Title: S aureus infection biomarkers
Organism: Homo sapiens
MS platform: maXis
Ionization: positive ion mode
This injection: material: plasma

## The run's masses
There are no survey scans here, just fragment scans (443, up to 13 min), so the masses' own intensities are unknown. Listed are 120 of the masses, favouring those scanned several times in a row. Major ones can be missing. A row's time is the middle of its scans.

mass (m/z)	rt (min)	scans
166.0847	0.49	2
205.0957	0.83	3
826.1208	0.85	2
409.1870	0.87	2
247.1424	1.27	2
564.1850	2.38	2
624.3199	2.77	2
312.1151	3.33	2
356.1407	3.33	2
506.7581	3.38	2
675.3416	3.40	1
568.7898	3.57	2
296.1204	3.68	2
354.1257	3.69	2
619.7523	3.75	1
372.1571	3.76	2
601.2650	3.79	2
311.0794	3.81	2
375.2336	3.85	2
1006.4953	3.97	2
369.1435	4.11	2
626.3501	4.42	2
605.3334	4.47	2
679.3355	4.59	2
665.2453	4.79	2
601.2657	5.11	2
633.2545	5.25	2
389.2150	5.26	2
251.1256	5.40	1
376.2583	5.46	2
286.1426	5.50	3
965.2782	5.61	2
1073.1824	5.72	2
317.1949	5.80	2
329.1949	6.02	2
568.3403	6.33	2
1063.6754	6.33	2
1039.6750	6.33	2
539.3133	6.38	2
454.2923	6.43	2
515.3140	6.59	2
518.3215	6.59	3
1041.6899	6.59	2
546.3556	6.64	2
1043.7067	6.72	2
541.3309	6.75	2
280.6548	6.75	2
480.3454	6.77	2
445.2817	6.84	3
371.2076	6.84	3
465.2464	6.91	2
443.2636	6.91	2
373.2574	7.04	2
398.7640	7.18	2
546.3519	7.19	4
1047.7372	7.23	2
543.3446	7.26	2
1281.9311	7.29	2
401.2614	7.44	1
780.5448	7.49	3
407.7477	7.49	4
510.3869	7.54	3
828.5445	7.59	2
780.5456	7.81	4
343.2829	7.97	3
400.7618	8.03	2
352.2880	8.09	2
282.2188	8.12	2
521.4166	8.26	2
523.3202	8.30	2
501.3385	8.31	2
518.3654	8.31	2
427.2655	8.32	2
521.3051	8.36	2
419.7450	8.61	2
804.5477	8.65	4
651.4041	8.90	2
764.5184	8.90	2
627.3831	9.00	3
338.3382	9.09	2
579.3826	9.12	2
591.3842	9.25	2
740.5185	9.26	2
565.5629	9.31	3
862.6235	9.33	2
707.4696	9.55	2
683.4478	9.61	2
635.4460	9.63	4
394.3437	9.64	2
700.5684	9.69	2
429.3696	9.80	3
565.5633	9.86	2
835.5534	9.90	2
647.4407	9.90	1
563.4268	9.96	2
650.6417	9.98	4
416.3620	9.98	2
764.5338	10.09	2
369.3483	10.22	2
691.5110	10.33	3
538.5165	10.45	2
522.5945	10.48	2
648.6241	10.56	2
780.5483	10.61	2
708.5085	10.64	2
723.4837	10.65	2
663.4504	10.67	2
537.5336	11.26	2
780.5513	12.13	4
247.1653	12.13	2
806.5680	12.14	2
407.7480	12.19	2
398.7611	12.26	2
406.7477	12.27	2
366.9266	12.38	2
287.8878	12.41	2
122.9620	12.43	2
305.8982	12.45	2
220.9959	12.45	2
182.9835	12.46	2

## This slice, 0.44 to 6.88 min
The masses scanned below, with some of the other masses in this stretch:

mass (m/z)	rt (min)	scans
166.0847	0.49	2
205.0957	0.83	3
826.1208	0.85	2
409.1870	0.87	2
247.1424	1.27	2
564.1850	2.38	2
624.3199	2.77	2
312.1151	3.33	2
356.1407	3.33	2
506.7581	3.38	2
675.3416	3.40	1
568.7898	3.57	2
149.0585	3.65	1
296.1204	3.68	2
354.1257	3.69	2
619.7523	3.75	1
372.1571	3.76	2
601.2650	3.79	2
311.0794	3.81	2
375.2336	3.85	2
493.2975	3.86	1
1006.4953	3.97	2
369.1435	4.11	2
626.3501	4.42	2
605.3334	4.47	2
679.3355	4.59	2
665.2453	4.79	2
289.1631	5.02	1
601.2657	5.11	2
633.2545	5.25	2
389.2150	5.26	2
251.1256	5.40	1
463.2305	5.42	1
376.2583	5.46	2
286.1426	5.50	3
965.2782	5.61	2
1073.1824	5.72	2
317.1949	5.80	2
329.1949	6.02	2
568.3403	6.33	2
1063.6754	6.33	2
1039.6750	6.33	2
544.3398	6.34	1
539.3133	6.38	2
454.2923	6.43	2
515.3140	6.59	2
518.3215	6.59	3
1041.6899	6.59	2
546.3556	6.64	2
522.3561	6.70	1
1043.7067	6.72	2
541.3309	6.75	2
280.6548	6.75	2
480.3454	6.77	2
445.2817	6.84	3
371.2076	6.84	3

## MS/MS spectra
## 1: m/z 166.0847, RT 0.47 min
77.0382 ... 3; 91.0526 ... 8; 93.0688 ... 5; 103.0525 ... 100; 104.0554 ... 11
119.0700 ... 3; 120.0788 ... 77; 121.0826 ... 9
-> [M+H]+ of C9H11NO2; best candidate, uncertain: Phenylalanine, NC(Cc1ccccc1)C(=O)O. Confidence 0.68.
Chance of each structure for C9H11NO2 [M+H]+:
  0.68 Phenylalanine, NC(Cc1ccccc1)C(=O)O
  0.32 something else
Assigned peaks:
  91.0526 C7H7+ (loss of C2H5NO2)
  93.0688 C7H9+ (loss of C2H3NO2)
  103.0525 C8H7+ (loss of CH5NO2)
  120.0788 C8H10N+ (loss of CH2O2)

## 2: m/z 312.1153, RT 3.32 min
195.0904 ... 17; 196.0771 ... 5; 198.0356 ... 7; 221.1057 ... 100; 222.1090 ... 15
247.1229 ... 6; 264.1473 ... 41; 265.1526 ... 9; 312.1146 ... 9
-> Likely 6-piperazin-1-ylbenzo[b][1,4]benzothiazepine 11-oxide, O=S1c2ccccc2N=C(N2CCNCC2)c2ccccc21 (C17H17N3OS, [M+H]+). Confidence 0.75. Class: Benzothiazepines.
Chance of each structure for C17H17N3OS [M+H]+:
  0.75 6-piperazin-1-ylbenzo[b][1,4]benzothiazepine 11-oxide, O=S1c2ccccc2N=C(N2CCNCC2)c2ccccc21
  0.25 something else
Assigned peaks:
  195.0904 C13H11N2+
  196.0771 C10H14NOS+
  198.0356 C12H8NS+
  221.1057 C15H13N2+ (loss of C2H5NOS)
  247.1229 C17H15N2+ (loss of H3NOS)
  264.1473 C17H18N3+ (loss of OS)
  312.1146 C17H18N3OS+ (precursor)

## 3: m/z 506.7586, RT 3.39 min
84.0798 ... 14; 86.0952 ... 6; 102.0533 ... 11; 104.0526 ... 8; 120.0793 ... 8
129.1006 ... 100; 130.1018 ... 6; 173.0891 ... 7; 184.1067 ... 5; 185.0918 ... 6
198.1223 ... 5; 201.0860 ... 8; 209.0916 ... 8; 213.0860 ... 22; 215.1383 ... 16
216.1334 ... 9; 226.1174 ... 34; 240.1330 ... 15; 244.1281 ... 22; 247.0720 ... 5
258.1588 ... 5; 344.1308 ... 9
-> Low-mass fragments fit 102.0533 C4H8NO2+, 86.0952 C5H12N+, 84.0798 C5H10N+.

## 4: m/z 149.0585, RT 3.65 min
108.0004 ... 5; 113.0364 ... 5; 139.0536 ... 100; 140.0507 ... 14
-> Ion formula probably C9H9O2+. Possibly formed in the source. Some main peaks are unassigned, so the spectrum may be mixed.

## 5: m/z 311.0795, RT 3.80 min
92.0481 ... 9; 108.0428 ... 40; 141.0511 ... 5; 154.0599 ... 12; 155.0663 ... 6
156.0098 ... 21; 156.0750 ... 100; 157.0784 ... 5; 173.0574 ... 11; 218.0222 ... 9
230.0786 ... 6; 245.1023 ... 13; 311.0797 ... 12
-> Likely Sulfadimethoxine, COc1cc(NS(=O)(=O)c2ccc(N)cc2)nc(OC)n1 (C12H14N4O4S, [M+H]+). Confidence 0.79. Class: Benzene and substituted derivatives.
Chance of each structure for C12H14N4O4S [M+H]+:
  0.79 Sulfadimethoxine, COc1cc(NS(=O)(=O)c2ccc(N)cc2)nc(OC)n1
  0.09 sulphamoprine, COc1cc(OC)nc(NS(=O)(=O)c2ccc(N)cc2)n1
  0.05 Sulfadoxine, COc1ncnc(NS(=O)(=O)c2ccc(N)cc2)c1OC
  0.07 something else
Assigned peaks:
  92.0481 C6H6N+ (piece *c1ccc(N)cc1)
  108.0428 C6H6NO+
  154.0599 C6H8N3O2+ (piece *Nc1cc(OC)nc(OC)n1)
  156.0098 C6H6NO2S+ (piece *S(=O)(=O)c1ccc(N)cc1)
  156.0750 C6H10N3O2+ (piece *Nc1cc(OC)nc(OC)n1)
  218.0222 C6H8N3O4S+ (piece *S(=O)(=O)Nc1cc(OC)nc(OC)n1)
  245.1023 C12H13N4O2+ (loss of H2O2S)
  311.0797 C12H15N4O4S+ (precursor)

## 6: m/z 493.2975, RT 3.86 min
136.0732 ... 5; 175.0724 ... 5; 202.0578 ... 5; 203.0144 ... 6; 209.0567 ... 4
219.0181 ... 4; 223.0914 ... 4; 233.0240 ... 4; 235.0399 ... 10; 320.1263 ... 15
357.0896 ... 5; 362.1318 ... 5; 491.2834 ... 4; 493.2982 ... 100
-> Ion formula probably C24H45O10+. This ion alone may not settle the call.

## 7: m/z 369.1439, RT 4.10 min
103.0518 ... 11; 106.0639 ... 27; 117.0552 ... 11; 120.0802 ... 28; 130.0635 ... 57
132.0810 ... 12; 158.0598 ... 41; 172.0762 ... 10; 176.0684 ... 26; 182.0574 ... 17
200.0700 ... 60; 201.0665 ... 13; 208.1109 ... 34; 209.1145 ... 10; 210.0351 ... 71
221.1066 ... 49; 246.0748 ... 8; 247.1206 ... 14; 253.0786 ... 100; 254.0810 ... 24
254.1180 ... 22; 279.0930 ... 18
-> C20H21N2O5+; most likely C20H20N2O5 as [M+H]+. No structure assigned. Confidence 0.92. Class: Carboxylic acids and derivatives. A better scan would help confirm this.
Chance of each structure for C20H20N2O5 [M+H]+:
  0.12 O=C(O)CC(N=Cc1ccccc1)C(=O)NC(Cc1ccccc1)C(=O)O (in silico)
  0.04 O=C(O)CC1NC(c2ccccc2)N(C(Cc2ccccc2)C(=O)O)C1=O (in silico)
  0.84 something else
Assigned peaks:
  103.0518 C8H7+
  106.0639 C7H8N+
  117.0552 C5H9O3+
  120.0802 C8H10N+
  130.0635 C9H8N+
  132.0810 C9H10N+
  158.0598 C10H8NO+
  172.0762 C11H10NO+
  176.0684 C10H10NO2+
  182.0574 C12H8NO+
  200.0700 C12H10NO2+
  208.1109 C15H14N+
  221.1066 C15H13N2+
  246.0748 C13H12NO4+
  247.1206 C17H15N2+
  253.0786 C11H13N2O5+
  254.1180 C16H16NO2+
  279.0930 C13H15N2O5+ (loss of C7H6)

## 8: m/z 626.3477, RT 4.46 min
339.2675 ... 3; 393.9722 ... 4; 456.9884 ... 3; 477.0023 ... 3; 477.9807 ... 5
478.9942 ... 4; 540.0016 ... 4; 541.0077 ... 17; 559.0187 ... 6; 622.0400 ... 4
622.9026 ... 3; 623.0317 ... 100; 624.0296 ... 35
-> Ion formula probably C32H52NO11+. A better scan would help confirm this. Some main peaks are unassigned, so the spectrum may be mixed.

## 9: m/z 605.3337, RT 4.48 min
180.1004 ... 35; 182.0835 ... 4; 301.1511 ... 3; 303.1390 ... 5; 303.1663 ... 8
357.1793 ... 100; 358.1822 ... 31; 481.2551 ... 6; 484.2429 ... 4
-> C34H45N4O6+; most likely C34H44N4O6 as [M+H]+. No structure assigned. Confidence 0.76. Class: Tetrapyrroles and derivatives.
Chance of each structure for C34H44N4O6 [M+H]+:
  0.14 C=CC1=C(C)C(Cc2[nH]c(CC3N=C(CC4NC(=O)C(C)C4=CC)C(C)=C3CCC(=O)O)c(CCC(=O)OC)c2C)NC1=O
  0.86 something else
Assigned peaks:
  180.1004 C10H14NO2+
  481.2551 C29H37O6+

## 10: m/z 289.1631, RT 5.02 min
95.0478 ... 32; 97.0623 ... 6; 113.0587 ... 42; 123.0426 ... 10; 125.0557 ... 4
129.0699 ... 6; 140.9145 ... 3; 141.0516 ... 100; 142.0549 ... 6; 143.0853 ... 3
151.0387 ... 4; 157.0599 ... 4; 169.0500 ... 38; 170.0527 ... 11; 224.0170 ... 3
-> Ion formula probably C14H25O6+. Confidence 0.69.
Chance of each structure for C14H24O6 [M+H]+:
  0.08 triethyl pentane-1,3,5-tricarboxylate, CCOC(=O)CCC(CCC(=O)OCC)C(=O)OCC
  0.06 CC(C)OC(=O)C1(C(=O)OC(C)C)CC(CO)(CO)C1
  0.05 triethyl 1-methylbutane-1,1,3-tricarboxylate, CCOC(=O)C(C)CC(C)(C(=O)OCC)C(=O)OCC
  0.81 something else
Assigned peaks:
  95.0478 C6H7O+
  97.0623 C6H9O+
  113.0587 C6H9O2+
  123.0426 C7H7O2+
  129.0699 C10H9+
  141.0516 C7H9O3+

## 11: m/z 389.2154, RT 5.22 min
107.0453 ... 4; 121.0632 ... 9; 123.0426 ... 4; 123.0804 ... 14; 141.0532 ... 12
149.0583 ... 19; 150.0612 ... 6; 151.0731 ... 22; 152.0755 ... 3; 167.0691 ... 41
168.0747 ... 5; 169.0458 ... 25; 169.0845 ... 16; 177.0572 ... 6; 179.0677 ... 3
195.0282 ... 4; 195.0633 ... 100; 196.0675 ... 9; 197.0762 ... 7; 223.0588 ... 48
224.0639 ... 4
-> C19H33O8+; most likely C19H32O8 as [M+H]+. No structure assigned. A better scan would help confirm this. Confidence 0.82.
Chance of each structure for C19H32O8 [M+H]+:
  0.13 CC(C)(COC(=O)CCCCCCCC(=O)O)COC(=O)CCCC(=O)O (in silico)
  0.87 something else
Assigned peaks:
  121.0632 C8H9O+
  123.0804 C8H11O+
  141.0532 C7H9O3+
  149.0583 C9H9O2+
  151.0731 C9H11O2+
  167.0691 C9H11O3+
  169.0845 C9H13O3+
  195.0633 C10H11O4+

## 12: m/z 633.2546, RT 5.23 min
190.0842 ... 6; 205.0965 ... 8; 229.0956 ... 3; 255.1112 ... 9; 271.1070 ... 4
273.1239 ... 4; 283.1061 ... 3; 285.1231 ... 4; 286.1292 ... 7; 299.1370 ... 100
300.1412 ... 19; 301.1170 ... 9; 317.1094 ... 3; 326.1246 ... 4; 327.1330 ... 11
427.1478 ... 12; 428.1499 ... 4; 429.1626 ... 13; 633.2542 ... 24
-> Ion formula probably C33H37N4O9+. Confidence 0.66.
Assigned peaks:
  190.0842 C11H12NO2+
  205.0965 C11H13N2O2+
  255.1112 C15H15N2O2+
  299.1370 C17H19N2O3+
  633.2542 C33H37N4O9+ (precursor)

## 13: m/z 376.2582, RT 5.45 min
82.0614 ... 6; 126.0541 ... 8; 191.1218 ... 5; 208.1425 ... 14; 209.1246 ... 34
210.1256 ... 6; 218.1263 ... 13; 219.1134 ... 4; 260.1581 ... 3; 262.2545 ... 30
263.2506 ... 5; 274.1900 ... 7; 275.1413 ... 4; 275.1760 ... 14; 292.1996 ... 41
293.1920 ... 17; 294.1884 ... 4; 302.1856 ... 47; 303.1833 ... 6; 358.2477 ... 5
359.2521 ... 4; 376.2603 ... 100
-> [M+H]+ of C21H33N3O3; best candidate, uncertain: CC(C)(C)C(=O)Nc1cc(NC(=O)C(C)(C)C)cc(NC(=O)C(C)(C)C)c1. Confidence 0.68. Class: Benzene and substituted derivatives.
Chance of each structure for C21H33N3O3 [M+H]+:
  0.68 CC(C)(C)C(=O)Nc1cc(NC(=O)C(C)(C)C)cc(NC(=O)C(C)(C)C)c1
  0.32 something else
Assigned peaks:
  126.0541 C6H8NO2+
  208.1425 C11H18N3O+
  209.1246 C11H17N2O2+
  218.1263 C12H16N3O+
  219.1134 C12H15N2O2+
  274.1900 C16H24N3O+
  275.1760 C16H23N2O2+
  292.1996 C16H26N3O2+ (loss of C5H8O)
  302.1856 C17H24N3O2+ (loss of C4H10O)
  358.2477 C21H32N3O2+ (loss of H2O)
  376.2603 C21H34N3O3+ (precursor)

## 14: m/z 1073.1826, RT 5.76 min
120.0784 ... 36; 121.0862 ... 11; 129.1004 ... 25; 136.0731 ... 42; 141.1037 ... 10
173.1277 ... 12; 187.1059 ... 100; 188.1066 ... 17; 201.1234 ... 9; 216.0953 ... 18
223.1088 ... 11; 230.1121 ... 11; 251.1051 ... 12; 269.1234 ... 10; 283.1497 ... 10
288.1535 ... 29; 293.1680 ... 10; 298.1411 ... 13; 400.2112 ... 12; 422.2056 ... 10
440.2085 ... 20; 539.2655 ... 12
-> Unassigned.

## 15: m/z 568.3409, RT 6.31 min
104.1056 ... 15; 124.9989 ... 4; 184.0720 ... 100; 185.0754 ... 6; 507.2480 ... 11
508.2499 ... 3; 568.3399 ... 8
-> Probably LPC 22:6, C30H50NO7P, as [M+H]+. Confidence 0.86.
Assigned peaks:
  104.1056 C5H14NO+
  124.9989 C2H6O4P+
  568.3399 C30H51NO7P+ (precursor)

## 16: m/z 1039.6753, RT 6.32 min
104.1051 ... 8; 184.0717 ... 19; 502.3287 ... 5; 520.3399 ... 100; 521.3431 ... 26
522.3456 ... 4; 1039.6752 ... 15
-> Ion formula probably C52H101N2O14P2+. Some main peaks are unassigned, so the spectrum may be mixed.

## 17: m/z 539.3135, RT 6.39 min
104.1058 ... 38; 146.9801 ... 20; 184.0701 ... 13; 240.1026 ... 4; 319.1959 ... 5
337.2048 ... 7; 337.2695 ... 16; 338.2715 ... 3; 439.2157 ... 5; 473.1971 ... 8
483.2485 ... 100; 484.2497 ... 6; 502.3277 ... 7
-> Ion formula probably C26H49N2NaO6P+. This ion alone may not settle the call. Some main peaks are unassigned, so the spectrum may be mixed.

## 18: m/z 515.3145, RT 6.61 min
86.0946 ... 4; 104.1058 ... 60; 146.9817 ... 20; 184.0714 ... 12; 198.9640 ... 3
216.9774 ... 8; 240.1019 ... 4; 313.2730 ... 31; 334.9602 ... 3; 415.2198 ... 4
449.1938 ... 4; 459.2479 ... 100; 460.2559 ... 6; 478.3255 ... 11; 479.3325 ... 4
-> Mass differences fit C4H8 to 459.2479. Low-mass fragments fit 104.1058 C5H14NO+.

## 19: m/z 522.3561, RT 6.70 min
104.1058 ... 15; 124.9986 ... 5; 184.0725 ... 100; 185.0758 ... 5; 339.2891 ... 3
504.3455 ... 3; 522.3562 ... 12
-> Lipid: LPC 18:1 (C26H52NO7P, [M+H]+).
Assigned peaks:
  104.1058 C5H14NO+
  124.9986 C2H6O4P+
  522.3562 C26H53NO7P+ (precursor)

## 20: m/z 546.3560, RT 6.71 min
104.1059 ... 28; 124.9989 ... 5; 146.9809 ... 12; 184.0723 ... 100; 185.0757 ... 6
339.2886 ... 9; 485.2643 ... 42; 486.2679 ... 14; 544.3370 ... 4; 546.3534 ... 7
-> Probably LPC 20:3, C28H52NO7P, as [M+H]+. Confidence 0.83.
Assigned peaks:
  104.1059 C5H14NO+
  124.9989 C2H6O4P+
  339.2886 C21H39O3+
  546.3534 C28H53NO7P+ (precursor)

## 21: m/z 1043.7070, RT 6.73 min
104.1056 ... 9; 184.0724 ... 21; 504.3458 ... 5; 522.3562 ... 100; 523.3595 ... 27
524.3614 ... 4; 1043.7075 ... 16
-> Elutes with scan 19, and the two masses fit one molecule, C26H52NO7P, as [M+H]+ there and [2M+H]+ here. That would make the ion C52H105N2O14P2+.

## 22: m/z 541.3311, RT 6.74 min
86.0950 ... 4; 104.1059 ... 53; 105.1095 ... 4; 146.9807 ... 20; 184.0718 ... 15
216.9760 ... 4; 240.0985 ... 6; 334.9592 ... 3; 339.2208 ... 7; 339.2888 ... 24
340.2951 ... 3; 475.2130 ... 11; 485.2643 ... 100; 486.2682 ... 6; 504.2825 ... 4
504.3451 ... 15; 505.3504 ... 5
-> Mass differences fit C4H8 to 485.2643. Low-mass fragments fit 104.1059 C5H14NO+.

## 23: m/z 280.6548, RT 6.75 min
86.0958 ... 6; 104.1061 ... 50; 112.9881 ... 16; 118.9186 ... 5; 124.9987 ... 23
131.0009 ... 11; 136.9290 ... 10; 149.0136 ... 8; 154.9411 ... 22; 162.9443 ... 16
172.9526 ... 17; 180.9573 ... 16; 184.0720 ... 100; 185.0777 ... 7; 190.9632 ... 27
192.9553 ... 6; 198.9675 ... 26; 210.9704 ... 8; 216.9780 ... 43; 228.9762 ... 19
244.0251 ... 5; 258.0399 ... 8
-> Unassigned.

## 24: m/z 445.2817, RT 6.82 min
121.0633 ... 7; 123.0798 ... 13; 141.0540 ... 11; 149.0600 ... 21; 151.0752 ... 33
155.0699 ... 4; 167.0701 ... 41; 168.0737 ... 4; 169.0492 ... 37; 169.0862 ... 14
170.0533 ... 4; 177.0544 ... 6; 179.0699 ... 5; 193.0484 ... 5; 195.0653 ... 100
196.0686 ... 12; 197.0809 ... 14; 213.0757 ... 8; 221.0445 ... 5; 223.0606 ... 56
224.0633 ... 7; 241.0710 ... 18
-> Tentative formulas, best first: C22H42N2O5P+ 0.08.

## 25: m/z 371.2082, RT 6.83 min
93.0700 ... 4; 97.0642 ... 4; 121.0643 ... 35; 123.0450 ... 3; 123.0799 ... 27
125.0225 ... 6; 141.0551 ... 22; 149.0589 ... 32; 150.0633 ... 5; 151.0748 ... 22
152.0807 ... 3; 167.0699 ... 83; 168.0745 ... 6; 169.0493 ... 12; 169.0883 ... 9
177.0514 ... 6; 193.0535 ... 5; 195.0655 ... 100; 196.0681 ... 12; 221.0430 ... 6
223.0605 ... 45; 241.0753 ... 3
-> Tentative formulas, best first: C20H27N4O3+ 0.10.

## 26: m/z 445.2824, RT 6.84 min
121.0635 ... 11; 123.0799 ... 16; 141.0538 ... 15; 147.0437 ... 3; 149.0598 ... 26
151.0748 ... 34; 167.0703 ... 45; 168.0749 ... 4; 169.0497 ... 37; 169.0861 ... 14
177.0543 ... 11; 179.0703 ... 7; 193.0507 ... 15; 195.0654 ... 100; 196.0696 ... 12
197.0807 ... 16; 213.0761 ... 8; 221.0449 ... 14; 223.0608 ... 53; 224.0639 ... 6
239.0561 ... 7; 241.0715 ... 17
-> Tentative formulas, best first: C22H42N2O5P+ 0.10.

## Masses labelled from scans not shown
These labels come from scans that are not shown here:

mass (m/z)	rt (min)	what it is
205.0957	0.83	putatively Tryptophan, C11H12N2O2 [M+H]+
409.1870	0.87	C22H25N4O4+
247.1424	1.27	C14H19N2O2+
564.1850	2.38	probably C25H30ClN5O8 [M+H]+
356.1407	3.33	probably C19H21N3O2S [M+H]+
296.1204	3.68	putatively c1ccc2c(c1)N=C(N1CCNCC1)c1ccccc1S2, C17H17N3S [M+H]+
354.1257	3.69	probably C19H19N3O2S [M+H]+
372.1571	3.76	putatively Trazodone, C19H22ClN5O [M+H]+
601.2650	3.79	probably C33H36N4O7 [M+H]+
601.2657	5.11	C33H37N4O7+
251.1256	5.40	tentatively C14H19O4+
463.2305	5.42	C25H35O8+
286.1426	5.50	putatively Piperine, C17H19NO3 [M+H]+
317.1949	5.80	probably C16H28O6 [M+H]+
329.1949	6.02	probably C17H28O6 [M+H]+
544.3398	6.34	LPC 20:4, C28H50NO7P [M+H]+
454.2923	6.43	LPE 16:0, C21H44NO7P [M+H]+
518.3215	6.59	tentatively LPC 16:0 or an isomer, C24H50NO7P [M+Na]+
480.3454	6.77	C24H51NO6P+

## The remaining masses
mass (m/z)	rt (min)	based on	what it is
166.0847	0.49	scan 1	tentatively Phenylalanine, C9H11NO2 [M+H]+
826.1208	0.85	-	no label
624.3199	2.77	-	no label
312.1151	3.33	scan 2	likely 6-piperazin-1-ylbenzo[b][1,4]benzothiazepine 11-oxide, C17H17N3OS [M+H]+
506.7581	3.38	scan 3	no label
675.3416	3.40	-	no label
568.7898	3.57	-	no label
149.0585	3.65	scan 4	tentatively C9H9O2+ (the spectrum may be mixed)
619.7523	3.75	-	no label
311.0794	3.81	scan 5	likely Sulfadimethoxine, C12H14N4O4S [M+H]+, often an added standard
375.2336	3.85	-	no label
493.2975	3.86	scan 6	tentatively C24H45O10+
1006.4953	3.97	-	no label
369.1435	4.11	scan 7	probably C20H20N2O5 [M+H]+
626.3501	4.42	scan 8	tentatively C32H52NO11+ (the spectrum may be mixed)
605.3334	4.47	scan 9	probably C34H44N4O6 [M+H]+
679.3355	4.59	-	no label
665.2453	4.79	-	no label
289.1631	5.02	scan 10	tentatively C14H25O6+
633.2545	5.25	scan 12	tentatively C33H37N4O9+
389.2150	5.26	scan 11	probably C19H32O8 [M+H]+
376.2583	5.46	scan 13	tentatively CC(C)(C)C(=O)Nc1cc(NC(=O)C(C)(C)C)cc(NC(=O)C(C)(C)C)c1, C21H33N3O3 [M+H]+, usually a lab contaminant
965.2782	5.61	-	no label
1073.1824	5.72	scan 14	no label
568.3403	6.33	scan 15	likely LPC 22:6, C30H50NO7P [M+H]+
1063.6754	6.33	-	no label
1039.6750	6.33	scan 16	tentatively C52H101N2O14P2+ (the spectrum may be mixed)
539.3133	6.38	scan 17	tentatively C26H49N2NaO6P+ (the spectrum may be mixed)
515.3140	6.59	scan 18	no label
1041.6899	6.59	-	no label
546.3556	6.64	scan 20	likely LPC 20:3, C28H52NO7P [M+H]+
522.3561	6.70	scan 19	LPC 18:1, C26H52NO7P [M+H]+
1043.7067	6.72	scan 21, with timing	probably [2M+H]+ of the molecule that gives 522.3561 (LPC 18:1)
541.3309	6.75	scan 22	no label
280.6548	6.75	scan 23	no label
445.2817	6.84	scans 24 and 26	no label
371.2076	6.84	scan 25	no label

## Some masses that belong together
- At 6.70 min, 2 masses probably come from one molecule, LPC 18:1 (C26H52NO7P): 522.3561 [M+H]+ and 1043.7067 [2M+H]+.